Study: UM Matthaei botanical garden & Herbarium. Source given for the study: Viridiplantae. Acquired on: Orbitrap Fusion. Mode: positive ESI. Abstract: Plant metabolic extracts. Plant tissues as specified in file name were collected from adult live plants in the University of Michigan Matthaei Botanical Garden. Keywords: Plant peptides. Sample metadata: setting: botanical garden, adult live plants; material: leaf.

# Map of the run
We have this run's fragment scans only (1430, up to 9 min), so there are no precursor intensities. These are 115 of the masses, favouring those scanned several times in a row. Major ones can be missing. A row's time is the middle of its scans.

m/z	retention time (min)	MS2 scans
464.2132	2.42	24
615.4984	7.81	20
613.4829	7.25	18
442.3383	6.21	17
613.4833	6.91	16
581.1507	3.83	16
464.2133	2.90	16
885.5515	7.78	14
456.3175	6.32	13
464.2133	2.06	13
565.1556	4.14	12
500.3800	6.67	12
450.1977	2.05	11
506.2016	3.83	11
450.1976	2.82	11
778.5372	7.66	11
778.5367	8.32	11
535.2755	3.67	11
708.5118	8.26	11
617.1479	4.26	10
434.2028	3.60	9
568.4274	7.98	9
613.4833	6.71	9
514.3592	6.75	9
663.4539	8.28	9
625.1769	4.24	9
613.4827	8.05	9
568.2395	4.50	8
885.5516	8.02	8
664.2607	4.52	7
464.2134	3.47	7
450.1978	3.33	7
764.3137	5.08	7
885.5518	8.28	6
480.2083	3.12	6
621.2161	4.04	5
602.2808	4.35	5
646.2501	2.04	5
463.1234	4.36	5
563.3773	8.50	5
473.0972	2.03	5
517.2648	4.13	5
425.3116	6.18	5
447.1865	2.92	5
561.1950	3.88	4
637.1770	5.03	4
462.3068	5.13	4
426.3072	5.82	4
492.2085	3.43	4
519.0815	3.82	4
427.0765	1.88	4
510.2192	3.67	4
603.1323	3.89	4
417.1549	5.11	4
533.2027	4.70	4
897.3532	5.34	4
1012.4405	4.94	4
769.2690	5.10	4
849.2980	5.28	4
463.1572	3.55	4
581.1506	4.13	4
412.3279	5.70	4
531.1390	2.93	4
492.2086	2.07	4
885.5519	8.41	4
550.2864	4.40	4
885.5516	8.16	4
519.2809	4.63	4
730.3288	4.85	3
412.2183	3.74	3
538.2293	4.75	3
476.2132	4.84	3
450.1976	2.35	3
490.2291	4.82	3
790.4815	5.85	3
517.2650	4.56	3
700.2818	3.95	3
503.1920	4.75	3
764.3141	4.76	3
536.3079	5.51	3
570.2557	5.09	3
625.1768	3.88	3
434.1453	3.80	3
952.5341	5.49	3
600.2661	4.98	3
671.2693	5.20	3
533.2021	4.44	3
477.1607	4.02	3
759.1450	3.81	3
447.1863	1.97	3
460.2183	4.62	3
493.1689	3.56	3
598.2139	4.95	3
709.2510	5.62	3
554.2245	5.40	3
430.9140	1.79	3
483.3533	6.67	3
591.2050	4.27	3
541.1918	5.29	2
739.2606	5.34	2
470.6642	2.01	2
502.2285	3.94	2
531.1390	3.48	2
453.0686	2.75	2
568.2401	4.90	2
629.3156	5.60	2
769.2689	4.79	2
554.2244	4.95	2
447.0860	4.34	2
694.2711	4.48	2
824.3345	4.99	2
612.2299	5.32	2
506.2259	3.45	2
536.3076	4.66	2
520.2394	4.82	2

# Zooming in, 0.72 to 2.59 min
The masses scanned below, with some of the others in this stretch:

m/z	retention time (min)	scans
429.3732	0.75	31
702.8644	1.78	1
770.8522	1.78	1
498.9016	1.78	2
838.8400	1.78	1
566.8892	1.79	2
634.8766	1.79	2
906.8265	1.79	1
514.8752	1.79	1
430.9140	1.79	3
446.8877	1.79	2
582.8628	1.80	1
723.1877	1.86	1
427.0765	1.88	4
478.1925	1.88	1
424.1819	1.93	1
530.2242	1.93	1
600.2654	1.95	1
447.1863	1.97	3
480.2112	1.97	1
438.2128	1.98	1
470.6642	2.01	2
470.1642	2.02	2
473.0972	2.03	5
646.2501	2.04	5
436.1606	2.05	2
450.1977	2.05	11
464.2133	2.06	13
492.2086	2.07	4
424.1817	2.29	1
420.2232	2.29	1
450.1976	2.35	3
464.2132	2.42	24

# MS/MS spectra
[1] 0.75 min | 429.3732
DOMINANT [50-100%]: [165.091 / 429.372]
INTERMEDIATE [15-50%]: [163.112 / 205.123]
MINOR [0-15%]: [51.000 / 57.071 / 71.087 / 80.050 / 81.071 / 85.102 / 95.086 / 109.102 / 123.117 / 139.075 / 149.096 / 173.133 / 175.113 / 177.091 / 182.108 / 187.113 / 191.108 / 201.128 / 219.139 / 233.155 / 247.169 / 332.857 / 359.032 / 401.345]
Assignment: Ion formula C29H49O2+; adduct and structure open. Estimated probability 0.99.
Peaks: 57.071 C4H9+ | 71.087 C5H11+ | 81.071 C6H9+ | 85.102 C6H13+ | 109.102 C8H13+ | 123.117 C9H15+ | 149.096 C10H13O+ | 163.112 C11H15O+ | 165.091 C10H13O2+ | 175.113 C12H15O+ | 177.091 C11H13O2+ | 201.128 C14H17O+ | 205.123 C13H17O2+ | 429.372 C29H49O2+ (precursor)
Possible structures (probability): Cc1c(C)c2c(c(C)c1O)C=CC(C)(CCCC(C)CCCC(C)CCCC(C)C)O2 as [M+H]+: 0.12 | Tocopherylquinone, CC1=C(C)C(=O)C(CCC(C)(O)CCCC(C)CCCC(C)CCCC(C)C)=C(C)C1=O as [M+H-H2O]+: 0.09 | Cc1c(C)c2c(c(C)c1O)CCC(C)(CCCC(C)CCCC(C)CCCC(C)(C)O)O2 as [M+H-H2O]+: 0.04 | 13-hydroxy-alpha-tocopherol, Cc1c(C)c2c(c(C)c1O)CCC(C)(CCCC(C)CCCC(C)CCCC(C)CO)O2 as [M+H-H2O]+: 0.03 | none of these: 0.72

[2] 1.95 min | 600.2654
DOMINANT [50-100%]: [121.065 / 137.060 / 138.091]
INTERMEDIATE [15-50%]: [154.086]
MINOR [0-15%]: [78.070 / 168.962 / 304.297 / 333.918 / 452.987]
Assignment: Ranked ion formulas (unconfirmed): C28H42NO13+ 0.83. The first would be C28H38O13 as [M+NH4]+. Assuming C28H42NO13+: peaks explained: 154.086 C8H12NO2+, 137.060 C8H9O2+, 121.065 C8H9O+. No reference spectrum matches.

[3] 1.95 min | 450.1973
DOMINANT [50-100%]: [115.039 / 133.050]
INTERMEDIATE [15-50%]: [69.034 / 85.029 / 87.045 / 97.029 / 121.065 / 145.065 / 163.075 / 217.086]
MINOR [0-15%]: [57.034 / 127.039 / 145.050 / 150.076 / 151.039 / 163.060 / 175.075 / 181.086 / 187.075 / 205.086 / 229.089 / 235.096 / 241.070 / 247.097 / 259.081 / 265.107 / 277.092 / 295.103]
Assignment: [M+NH4]+ of C19H28O11: osmanthuside H, OCC1(O)COC(OCC2OC(OCCc3ccc(O)cc3)C(O)C(O)C2O)C1O, or an isomer much like it. Estimated probability 0.92.
Peaks: 69.034 C4H5O+ | 85.029 C4H5O2+ | 87.045 C4H7O2+ | 97.029 C5H5O2+ | 115.039 C5H7O3+ | 121.065 C8H9O+ | 127.039 C6H7O3+ | 133.050 C5H9O4+ | 145.050 C6H9O4+ | 145.065 C10H9O+ | 150.076 C5H12NO4+ | 151.039 C8H7O3+ | 163.075 C10H11O2+ | 175.075 C11H11O2+ | 187.075 C12H11O2+ | 205.086 C12H13O3+ | 217.086 C13H13O3+ | 235.096 C13H15O4+

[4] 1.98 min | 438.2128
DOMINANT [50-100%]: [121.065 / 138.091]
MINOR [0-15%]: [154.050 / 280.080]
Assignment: Best ion formula, uncertain: C22H32NO8+. Estimated probability 0.76.
Peaks: 121.065 C8H9O+ | 138.091 C8H12NO+ | 154.050 C7H8NO3+

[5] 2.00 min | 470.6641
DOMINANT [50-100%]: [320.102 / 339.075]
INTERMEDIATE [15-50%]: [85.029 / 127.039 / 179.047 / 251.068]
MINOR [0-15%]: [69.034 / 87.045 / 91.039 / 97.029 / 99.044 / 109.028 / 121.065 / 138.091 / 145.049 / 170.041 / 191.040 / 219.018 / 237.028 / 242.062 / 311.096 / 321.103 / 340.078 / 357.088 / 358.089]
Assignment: Low-mass fragments fit 138.091 C8H12NO+, 127.039 C6H7O3+, 121.065 C8H9O+, 97.029 C5H5O2+, 87.045 C4H7O2+, 85.029 C4H5O2+. No formula scored well. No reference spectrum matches.

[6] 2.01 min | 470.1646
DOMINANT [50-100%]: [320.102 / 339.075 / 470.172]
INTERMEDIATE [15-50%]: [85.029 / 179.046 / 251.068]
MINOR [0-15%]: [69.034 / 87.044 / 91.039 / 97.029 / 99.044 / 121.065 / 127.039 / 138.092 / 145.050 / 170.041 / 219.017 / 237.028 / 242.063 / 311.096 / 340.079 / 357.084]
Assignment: Low-mass fragments fit 145.050 C6H9O4+, 138.092 C8H12NO+, 127.039 C6H7O3+, 121.065 C8H9O+, 97.029 C5H5O2+, 85.029 C4H5O2+. No formula scored well. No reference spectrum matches.

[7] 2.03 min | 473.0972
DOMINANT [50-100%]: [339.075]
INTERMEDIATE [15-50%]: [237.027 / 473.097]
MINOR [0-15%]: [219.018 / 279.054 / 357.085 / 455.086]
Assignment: Level 4: C15H14F2N8O8 | [M+H]+.
Peaks: 455.086 C15H13F2N8O7+ | 473.097 C15H15F2N8O8+ (precursor)

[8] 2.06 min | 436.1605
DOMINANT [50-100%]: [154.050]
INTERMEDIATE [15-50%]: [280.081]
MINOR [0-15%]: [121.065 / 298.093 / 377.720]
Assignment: C21H26NO9+; most likely C21H25NO9 as [M+H]+. No structure assigned. Estimated probability 0.97.
Peaks: 121.065 C8H9O+ | 154.050 C7H8NO3+ | 280.081 C13H14NO6+

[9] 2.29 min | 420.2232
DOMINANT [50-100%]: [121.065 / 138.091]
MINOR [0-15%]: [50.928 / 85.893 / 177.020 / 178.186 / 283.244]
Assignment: Low-mass fragments fit 138.091 C8H12NO+, 121.065 C8H9O+. Ranked ion formulas (unconfirmed): C19H34NO9+ 0.66. The first would be C19H30O9 as [M+NH4]+. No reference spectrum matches.

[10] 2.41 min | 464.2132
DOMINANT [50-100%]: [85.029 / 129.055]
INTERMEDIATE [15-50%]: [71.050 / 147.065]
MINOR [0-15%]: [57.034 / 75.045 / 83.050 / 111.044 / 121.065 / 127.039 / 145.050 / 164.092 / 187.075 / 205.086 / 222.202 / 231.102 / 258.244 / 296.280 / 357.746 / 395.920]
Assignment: C20H34NO11+; most likely C20H30O11 as [M+NH4]+. No structure assigned. Estimated probability 1.00.
Peaks: 57.034 C3H5O+ | 71.050 C4H7O+ | 75.045 C3H7O2+ | 83.050 C5H7O+ | 85.029 C4H5O2+ | 111.044 C6H7O2+ | 121.065 C8H9O+ | 127.039 C6H7O3+ | 129.055 C6H9O3+ | 145.050 C6H9O4+ | 147.065 C6H11O4+ | 164.092 C6H14NO4+ | 187.075 C12H11O2+ | 205.086 C12H13O3+ | 231.102 C14H15O3+
Possible structures for C20H30O11 [M+NH4]+ (probability): crosatoside B, CC1OC(OC2C(OCCc3ccc(O)cc3)OC(CO)C(O)C2O)C(O)C(O)C1O: 0.08 | CC1OC(OCC2OC(Oc3ccc(CCO)cc3)C(O)C(O)C2O)C(O)C(O)C1O: 0.07 | CC1OC(OCC2OC(OCCc3ccc(O)cc3)C(O)C(O)C2O)C(O)C(O)C1O: 0.05 | none of these: 0.80

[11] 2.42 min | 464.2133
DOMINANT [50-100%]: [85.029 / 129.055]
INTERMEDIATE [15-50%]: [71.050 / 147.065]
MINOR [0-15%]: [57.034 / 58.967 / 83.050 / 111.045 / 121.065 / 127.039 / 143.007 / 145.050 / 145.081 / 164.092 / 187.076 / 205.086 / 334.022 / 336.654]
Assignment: C20H34NO11+; most likely C20H30O11 as [M+NH4]+. No structure assigned. Estimated probability 1.00.
Peaks: 57.034 C3H5O+ | 71.050 C4H7O+ | 83.050 C5H7O+ | 85.029 C4H5O2+ | 111.045 C6H7O2+ | 121.065 C8H9O+ | 127.039 C6H7O3+ | 129.055 C6H9O3+ | 145.050 C6H9O4+ | 147.065 C6H11O4+ | 164.092 C6H14NO4+ | 187.076 C12H11O2+ | 205.086 C12H13O3+
Possible structures for C20H30O11 [M+NH4]+ (probability): crosatoside B, CC1OC(OC2C(OCCc3ccc(O)cc3)OC(CO)C(O)C2O)C(O)C(O)C1O: 0.08 | CC1OC(OCC2OC(Oc3ccc(CCO)cc3)C(O)C(O)C2O)C(O)C(O)C1O: 0.07 | CC1OC(OCC2OC(OCCc3ccc(O)cc3)C(O)C(O)C2O)C(O)C(O)C1O: 0.05 | none of these: 0.80

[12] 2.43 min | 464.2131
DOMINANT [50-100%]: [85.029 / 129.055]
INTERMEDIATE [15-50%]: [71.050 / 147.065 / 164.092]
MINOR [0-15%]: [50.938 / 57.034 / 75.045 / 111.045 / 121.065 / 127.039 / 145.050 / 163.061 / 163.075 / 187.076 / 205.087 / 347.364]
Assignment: C20H34NO11+; most likely C20H30O11 as [M+NH4]+. No structure assigned. Estimated probability 1.00.
Peaks: 57.034 C3H5O+ | 71.050 C4H7O+ | 75.045 C3H7O2+ | 85.029 C4H5O2+ | 111.045 C6H7O2+ | 121.065 C8H9O+ | 127.039 C6H7O3+ | 129.055 C6H9O3+ | 145.050 C6H9O4+ | 147.065 C6H11O4+ | 163.061 C6H11O5+ | 163.075 C10H11O2+ | 164.092 C6H14NO4+ | 187.076 C12H11O2+ | 205.087 C12H13O3+
Possible structures for C20H30O11 [M+NH4]+ (probability): crosatoside B, CC1OC(OC2C(OCCc3ccc(O)cc3)OC(CO)C(O)C2O)C(O)C(O)C1O: 0.08 | CC1OC(OCC2OC(Oc3ccc(CCO)cc3)C(O)C(O)C2O)C(O)C(O)C1O: 0.07 | CC1OC(OCC2OC(OCCc3ccc(O)cc3)C(O)C(O)C2O)C(O)C(O)C1O: 0.05 | none of these: 0.80

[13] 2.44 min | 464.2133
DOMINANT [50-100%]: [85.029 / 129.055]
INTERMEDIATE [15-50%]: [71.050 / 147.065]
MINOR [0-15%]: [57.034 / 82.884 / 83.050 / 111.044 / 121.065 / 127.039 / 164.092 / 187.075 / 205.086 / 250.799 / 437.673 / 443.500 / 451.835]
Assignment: C20H34NO11+; most likely C20H30O11 as [M+NH4]+. No structure assigned. Estimated probability 0.99.
Peaks: 57.034 C3H5O+ | 71.050 C4H7O+ | 83.050 C5H7O+ | 85.029 C4H5O2+ | 111.044 C6H7O2+ | 121.065 C8H9O+ | 127.039 C6H7O3+ | 129.055 C6H9O3+ | 147.065 C6H11O4+ | 164.092 C6H14NO4+ | 187.075 C12H11O2+ | 205.086 C12H13O3+
Possible structures for C20H30O11 [M+NH4]+ (probability): crosatoside B, CC1OC(OC2C(OCCc3ccc(O)cc3)OC(CO)C(O)C2O)C(O)C(O)C1O: 0.08 | CC1OC(OCC2OC(Oc3ccc(CCO)cc3)C(O)C(O)C2O)C(O)C(O)C1O: 0.07 | CC1OC(OCC2OC(OCCc3ccc(O)cc3)C(O)C(O)C2O)C(O)C(O)C1O: 0.05 | none of these: 0.80

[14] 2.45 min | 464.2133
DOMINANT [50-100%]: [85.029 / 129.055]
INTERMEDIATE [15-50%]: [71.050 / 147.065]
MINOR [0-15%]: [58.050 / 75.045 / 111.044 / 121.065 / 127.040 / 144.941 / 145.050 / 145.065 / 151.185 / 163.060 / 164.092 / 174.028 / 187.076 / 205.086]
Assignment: C20H34NO11+; most likely C20H30O11 as [M+NH4]+. No structure assigned. Estimated probability 0.99.
Peaks: 71.050 C4H7O+ | 75.045 C3H7O2+ | 85.029 C4H5O2+ | 111.044 C6H7O2+ | 121.065 C8H9O+ | 127.040 C6H7O3+ | 129.055 C6H9O3+ | 145.050 C6H9O4+ | 145.065 C10H9O+ | 147.065 C6H11O4+ | 163.060 C6H11O5+ | 164.092 C6H14NO4+ | 187.076 C12H11O2+ | 205.086 C12H13O3+
Possible structures for C20H30O11 [M+NH4]+ (probability): crosatoside B, CC1OC(OC2C(OCCc3ccc(O)cc3)OC(CO)C(O)C2O)C(O)C(O)C1O: 0.08 | CC1OC(OCC2OC(Oc3ccc(CCO)cc3)C(O)C(O)C2O)C(O)C(O)C1O: 0.07 | CC1OC(OCC2OC(OCCc3ccc(O)cc3)C(O)C(O)C2O)C(O)C(O)C1O: 0.05 | none of these: 0.80

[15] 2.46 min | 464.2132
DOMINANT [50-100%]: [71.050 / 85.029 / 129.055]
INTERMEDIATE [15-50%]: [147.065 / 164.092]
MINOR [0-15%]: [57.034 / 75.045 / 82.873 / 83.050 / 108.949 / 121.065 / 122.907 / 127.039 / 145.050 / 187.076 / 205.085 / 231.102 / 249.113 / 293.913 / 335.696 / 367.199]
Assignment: C20H34NO11+; most likely C20H30O11 as [M+NH4]+. No structure assigned. Estimated probability 0.99. Likely class: Organooxygen compounds.
Peaks: 57.034 C3H5O+ | 71.050 C4H7O+ | 75.045 C3H7O2+ | 83.050 C5H7O+ | 85.029 C4H5O2+ | 121.065 C8H9O+ | 127.039 C6H7O3+ | 129.055 C6H9O3+ | 145.050 C6H9O4+ | 147.065 C6H11O4+ | 164.092 C6H14NO4+ | 205.085 C12H13O3+ | 231.102 C14H15O3+ | 249.113 C14H17O4+
Possible structures for C20H30O11 [M+NH4]+ (probability): crosatoside B, CC1OC(OC2C(OCCc3ccc(O)cc3)OC(CO)C(O)C2O)C(O)C(O)C1O: 0.08 | CC1OC(OCC2OC(Oc3ccc(CCO)cc3)C(O)C(O)C2O)C(O)C(O)C1O: 0.07 | CC1OC(OCC2OC(OCCc3ccc(O)cc3)C(O)C(O)C2O)C(O)C(O)C1O: 0.05 | none of these: 0.80

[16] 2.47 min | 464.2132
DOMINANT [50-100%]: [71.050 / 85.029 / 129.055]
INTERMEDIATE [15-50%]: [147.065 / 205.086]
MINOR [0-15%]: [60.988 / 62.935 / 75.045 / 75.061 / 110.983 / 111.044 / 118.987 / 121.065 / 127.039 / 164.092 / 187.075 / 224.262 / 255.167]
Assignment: C20H34NO11+; most likely C20H30O11 as [M+NH4]+. No structure assigned. Estimated probability 0.99.
Peaks: 71.050 C4H7O+ | 75.045 C3H7O2+ | 85.029 C4H5O2+ | 111.044 C6H7O2+ | 121.065 C8H9O+ | 127.039 C6H7O3+ | 129.055 C6H9O3+ | 147.065 C6H11O4+ | 164.092 C6H14NO4+ | 187.075 C12H11O2+ | 205.086 C12H13O3+
Possible structures for C20H30O11 [M+NH4]+ (probability): crosatoside B, CC1OC(OC2C(OCCc3ccc(O)cc3)OC(CO)C(O)C2O)C(O)C(O)C1O: 0.08 | CC1OC(OCC2OC(Oc3ccc(CCO)cc3)C(O)C(O)C2O)C(O)C(O)C1O: 0.07 | CC1OC(OCC2OC(OCCc3ccc(O)cc3)C(O)C(O)C2O)C(O)C(O)C1O: 0.05 | none of these: 0.80

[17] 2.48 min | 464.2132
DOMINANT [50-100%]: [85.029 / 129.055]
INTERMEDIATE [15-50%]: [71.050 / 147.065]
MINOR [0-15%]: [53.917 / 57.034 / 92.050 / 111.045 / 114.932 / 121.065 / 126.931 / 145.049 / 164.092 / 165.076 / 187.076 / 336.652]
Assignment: C20H34NO11+; most likely C20H30O11 as [M+NH4]+. No structure assigned. Estimated probability 0.98. Likely class: Organooxygen compounds.
Peaks: 57.034 C3H5O+ | 71.050 C4H7O+ | 85.029 C4H5O2+ | 111.045 C6H7O2+ | 121.065 C8H9O+ | 129.055 C6H9O3+ | 145.049 C6H9O4+ | 147.065 C6H11O4+ | 164.092 C6H14NO4+ | 165.076 C6H13O5+ | 187.076 C12H11O2+
Possible structures for C20H30O11 [M+NH4]+ (probability): crosatoside B, CC1OC(OC2C(OCCc3ccc(O)cc3)OC(CO)C(O)C2O)C(O)C(O)C1O: 0.08 | CC1OC(OCC2OC(Oc3ccc(CCO)cc3)C(O)C(O)C2O)C(O)C(O)C1O: 0.07 | CC1OC(OCC2OC(OCCc3ccc(O)cc3)C(O)C(O)C2O)C(O)C(O)C1O: 0.05 | none of these: 0.80

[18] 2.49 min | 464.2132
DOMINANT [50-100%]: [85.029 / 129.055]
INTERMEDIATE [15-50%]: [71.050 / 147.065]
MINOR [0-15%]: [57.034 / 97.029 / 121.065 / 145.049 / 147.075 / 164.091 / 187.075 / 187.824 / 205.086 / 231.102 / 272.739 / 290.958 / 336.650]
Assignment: C20H34NO11+; most likely C20H30O11 as [M+NH4]+. No structure assigned. Estimated probability 0.98.
Peaks: 57.034 C3H5O+ | 71.050 C4H7O+ | 85.029 C4H5O2+ | 97.029 C5H5O2+ | 121.065 C8H9O+ | 129.055 C6H9O3+ | 145.049 C6H9O4+ | 147.065 C6H11O4+ | 164.091 C6H14NO4+ | 187.075 C12H11O2+ | 205.086 C12H13O3+ | 231.102 C14H15O3+
Possible structures for C20H30O11 [M+NH4]+ (probability): crosatoside B, CC1OC(OC2C(OCCc3ccc(O)cc3)OC(CO)C(O)C2O)C(O)C(O)C1O: 0.08 | CC1OC(OCC2OC(Oc3ccc(CCO)cc3)C(O)C(O)C2O)C(O)C(O)C1O: 0.07 | CC1OC(OCC2OC(OCCc3ccc(O)cc3)C(O)C(O)C2O)C(O)C(O)C1O: 0.05 | none of these: 0.80

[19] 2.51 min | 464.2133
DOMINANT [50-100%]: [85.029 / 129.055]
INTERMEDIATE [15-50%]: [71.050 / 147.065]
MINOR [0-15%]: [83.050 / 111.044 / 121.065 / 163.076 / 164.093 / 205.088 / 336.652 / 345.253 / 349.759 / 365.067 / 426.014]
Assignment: C20H34NO11+; most likely C20H30O11 as [M+NH4]+. No structure assigned. Estimated probability 0.98.
Peaks: 71.050 C4H7O+ | 83.050 C5H7O+ | 85.029 C4H5O2+ | 111.044 C6H7O2+ | 121.065 C8H9O+ | 129.055 C6H9O3+ | 147.065 C6H11O4+ | 163.076 C10H11O2+ | 164.093 C6H14NO4+
Possible structures for C20H30O11 [M+NH4]+ (probability): crosatoside B, CC1OC(OC2C(OCCc3ccc(O)cc3)OC(CO)C(O)C2O)C(O)C(O)C1O: 0.08 | CC1OC(OCC2OC(Oc3ccc(CCO)cc3)C(O)C(O)C2O)C(O)C(O)C1O: 0.07 | CC1OC(OCC2OC(OCCc3ccc(O)cc3)C(O)C(O)C2O)C(O)C(O)C1O: 0.05 | none of these: 0.80

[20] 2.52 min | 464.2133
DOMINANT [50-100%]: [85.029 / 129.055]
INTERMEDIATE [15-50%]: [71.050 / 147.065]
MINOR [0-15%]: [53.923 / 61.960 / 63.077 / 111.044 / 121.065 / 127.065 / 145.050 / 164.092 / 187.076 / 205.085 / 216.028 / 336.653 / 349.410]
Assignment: C20H34NO11+; most likely C20H30O11 as [M+NH4]+. No structure assigned. Estimated probability 0.98.
Peaks: 71.050 C4H7O+ | 85.029 C4H5O2+ | 111.044 C6H7O2+ | 121.065 C8H9O+ | 129.055 C6H9O3+ | 145.050 C6H9O4+ | 147.065 C6H11O4+ | 164.092 C6H14NO4+ | 187.076 C12H11O2+ | 205.085 C12H13O3+ | 216.028 C11H6NO4+
Possible structures for C20H30O11 [M+NH4]+ (probability): crosatoside B, CC1OC(OC2C(OCCc3ccc(O)cc3)OC(CO)C(O)C2O)C(O)C(O)C1O: 0.08 | CC1OC(OCC2OC(Oc3ccc(CCO)cc3)C(O)C(O)C2O)C(O)C(O)C1O: 0.07 | CC1OC(OCC2OC(OCCc3ccc(O)cc3)C(O)C(O)C2O)C(O)C(O)C1O: 0.05 | none of these: 0.80

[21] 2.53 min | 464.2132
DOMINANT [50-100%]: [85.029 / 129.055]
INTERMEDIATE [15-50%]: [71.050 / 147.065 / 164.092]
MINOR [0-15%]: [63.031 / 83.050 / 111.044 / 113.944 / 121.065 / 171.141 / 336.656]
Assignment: C20H34NO11+; most likely C20H30O11 as [M+NH4]+. No structure assigned. Estimated probability 0.98. Likely class: Organooxygen compounds.
Peaks: 71.050 C4H7O+ | 83.050 C5H7O+ | 85.029 C4H5O2+ | 111.044 C6H7O2+ | 121.065 C8H9O+ | 129.055 C6H9O3+ | 147.065 C6H11O4+ | 164.092 C6H14NO4+
Possible structures for C20H30O11 [M+NH4]+ (probability): crosatoside B, CC1OC(OC2C(OCCc3ccc(O)cc3)OC(CO)C(O)C2O)C(O)C(O)C1O: 0.08 | CC1OC(OCC2OC(Oc3ccc(CCO)cc3)C(O)C(O)C2O)C(O)C(O)C1O: 0.07 | CC1OC(OCC2OC(OCCc3ccc(O)cc3)C(O)C(O)C2O)C(O)C(O)C1O: 0.05 | none of these: 0.80

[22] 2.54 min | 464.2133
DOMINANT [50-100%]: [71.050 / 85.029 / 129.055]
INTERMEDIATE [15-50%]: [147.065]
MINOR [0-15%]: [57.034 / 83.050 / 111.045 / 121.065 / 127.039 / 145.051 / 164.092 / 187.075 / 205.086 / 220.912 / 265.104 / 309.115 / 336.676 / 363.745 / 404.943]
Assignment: C20H34NO11+; most likely C20H30O11 as [M+NH4]+. No structure assigned. Estimated probability 0.99. Likely class: Organooxygen compounds.
Peaks: 57.034 C3H5O+ | 71.050 C4H7O+ | 83.050 C5H7O+ | 85.029 C4H5O2+ | 111.045 C6H7O2+ | 121.065 C8H9O+ | 127.039 C6H7O3+ | 129.055 C6H9O3+ | 147.065 C6H11O4+ | 164.092 C6H14NO4+ | 187.075 C12H11O2+ | 205.086 C12H13O3+
Possible structures for C20H30O11 [M+NH4]+ (probability): crosatoside B, CC1OC(OC2C(OCCc3ccc(O)cc3)OC(CO)C(O)C2O)C(O)C(O)C1O: 0.08 | CC1OC(OCC2OC(Oc3ccc(CCO)cc3)C(O)C(O)C2O)C(O)C(O)C1O: 0.07 | CC1OC(OCC2OC(OCCc3ccc(O)cc3)C(O)C(O)C2O)C(O)C(O)C1O: 0.05 | none of these: 0.80

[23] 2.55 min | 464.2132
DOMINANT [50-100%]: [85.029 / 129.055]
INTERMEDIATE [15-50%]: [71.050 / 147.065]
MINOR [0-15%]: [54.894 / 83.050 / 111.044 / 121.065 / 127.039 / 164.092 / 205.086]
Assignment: C20H34NO11+; most likely C20H30O11 as [M+NH4]+. No structure assigned. Estimated probability 1.00.
Peaks: 71.050 C4H7O+ | 83.050 C5H7O+ | 85.029 C4H5O2+ | 111.044 C6H7O2+ | 121.065 C8H9O+ | 127.039 C6H7O3+ | 129.055 C6H9O3+ | 147.065 C6H11O4+ | 164.092 C6H14NO4+ | 205.086 C12H13O3+
Possible structures for C20H30O11 [M+NH4]+ (probability): crosatoside B, CC1OC(OC2C(OCCc3ccc(O)cc3)OC(CO)C(O)C2O)C(O)C(O)C1O: 0.08 | CC1OC(OCC2OC(Oc3ccc(CCO)cc3)C(O)C(O)C2O)C(O)C(O)C1O: 0.07 | CC1OC(OCC2OC(OCCc3ccc(O)cc3)C(O)C(O)C2O)C(O)C(O)C1O: 0.05 | none of these: 0.80

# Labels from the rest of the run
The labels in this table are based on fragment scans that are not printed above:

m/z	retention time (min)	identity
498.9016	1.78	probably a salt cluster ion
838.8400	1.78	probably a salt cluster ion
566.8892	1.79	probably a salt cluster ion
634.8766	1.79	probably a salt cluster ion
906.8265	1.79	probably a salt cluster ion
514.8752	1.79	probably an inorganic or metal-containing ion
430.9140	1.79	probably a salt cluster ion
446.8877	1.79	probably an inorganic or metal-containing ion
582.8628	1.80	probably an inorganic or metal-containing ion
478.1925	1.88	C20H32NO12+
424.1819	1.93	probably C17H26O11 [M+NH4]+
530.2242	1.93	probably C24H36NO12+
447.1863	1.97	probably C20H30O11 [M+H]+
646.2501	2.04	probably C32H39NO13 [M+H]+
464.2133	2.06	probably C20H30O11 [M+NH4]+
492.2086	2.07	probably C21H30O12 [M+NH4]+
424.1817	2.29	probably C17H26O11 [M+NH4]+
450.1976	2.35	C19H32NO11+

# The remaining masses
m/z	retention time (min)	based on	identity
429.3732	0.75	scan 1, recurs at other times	C29H49O2+ (perhaps background, or a peak's tail)
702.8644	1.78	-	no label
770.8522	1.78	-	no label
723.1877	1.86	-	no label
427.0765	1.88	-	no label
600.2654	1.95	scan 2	no label
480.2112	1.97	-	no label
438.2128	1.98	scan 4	tentatively C22H32NO8+
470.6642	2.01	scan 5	no label
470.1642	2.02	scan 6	no label
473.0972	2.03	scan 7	probably C15H14F2N8O8 [M+H]+
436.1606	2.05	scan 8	probably C21H25NO9 [M+H]+
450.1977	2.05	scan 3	osmanthuside H or an isomer, C19H28O11 [M+NH4]+
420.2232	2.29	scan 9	no label
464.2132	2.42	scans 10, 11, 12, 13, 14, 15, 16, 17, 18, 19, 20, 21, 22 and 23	probably C20H30O11 [M+NH4]+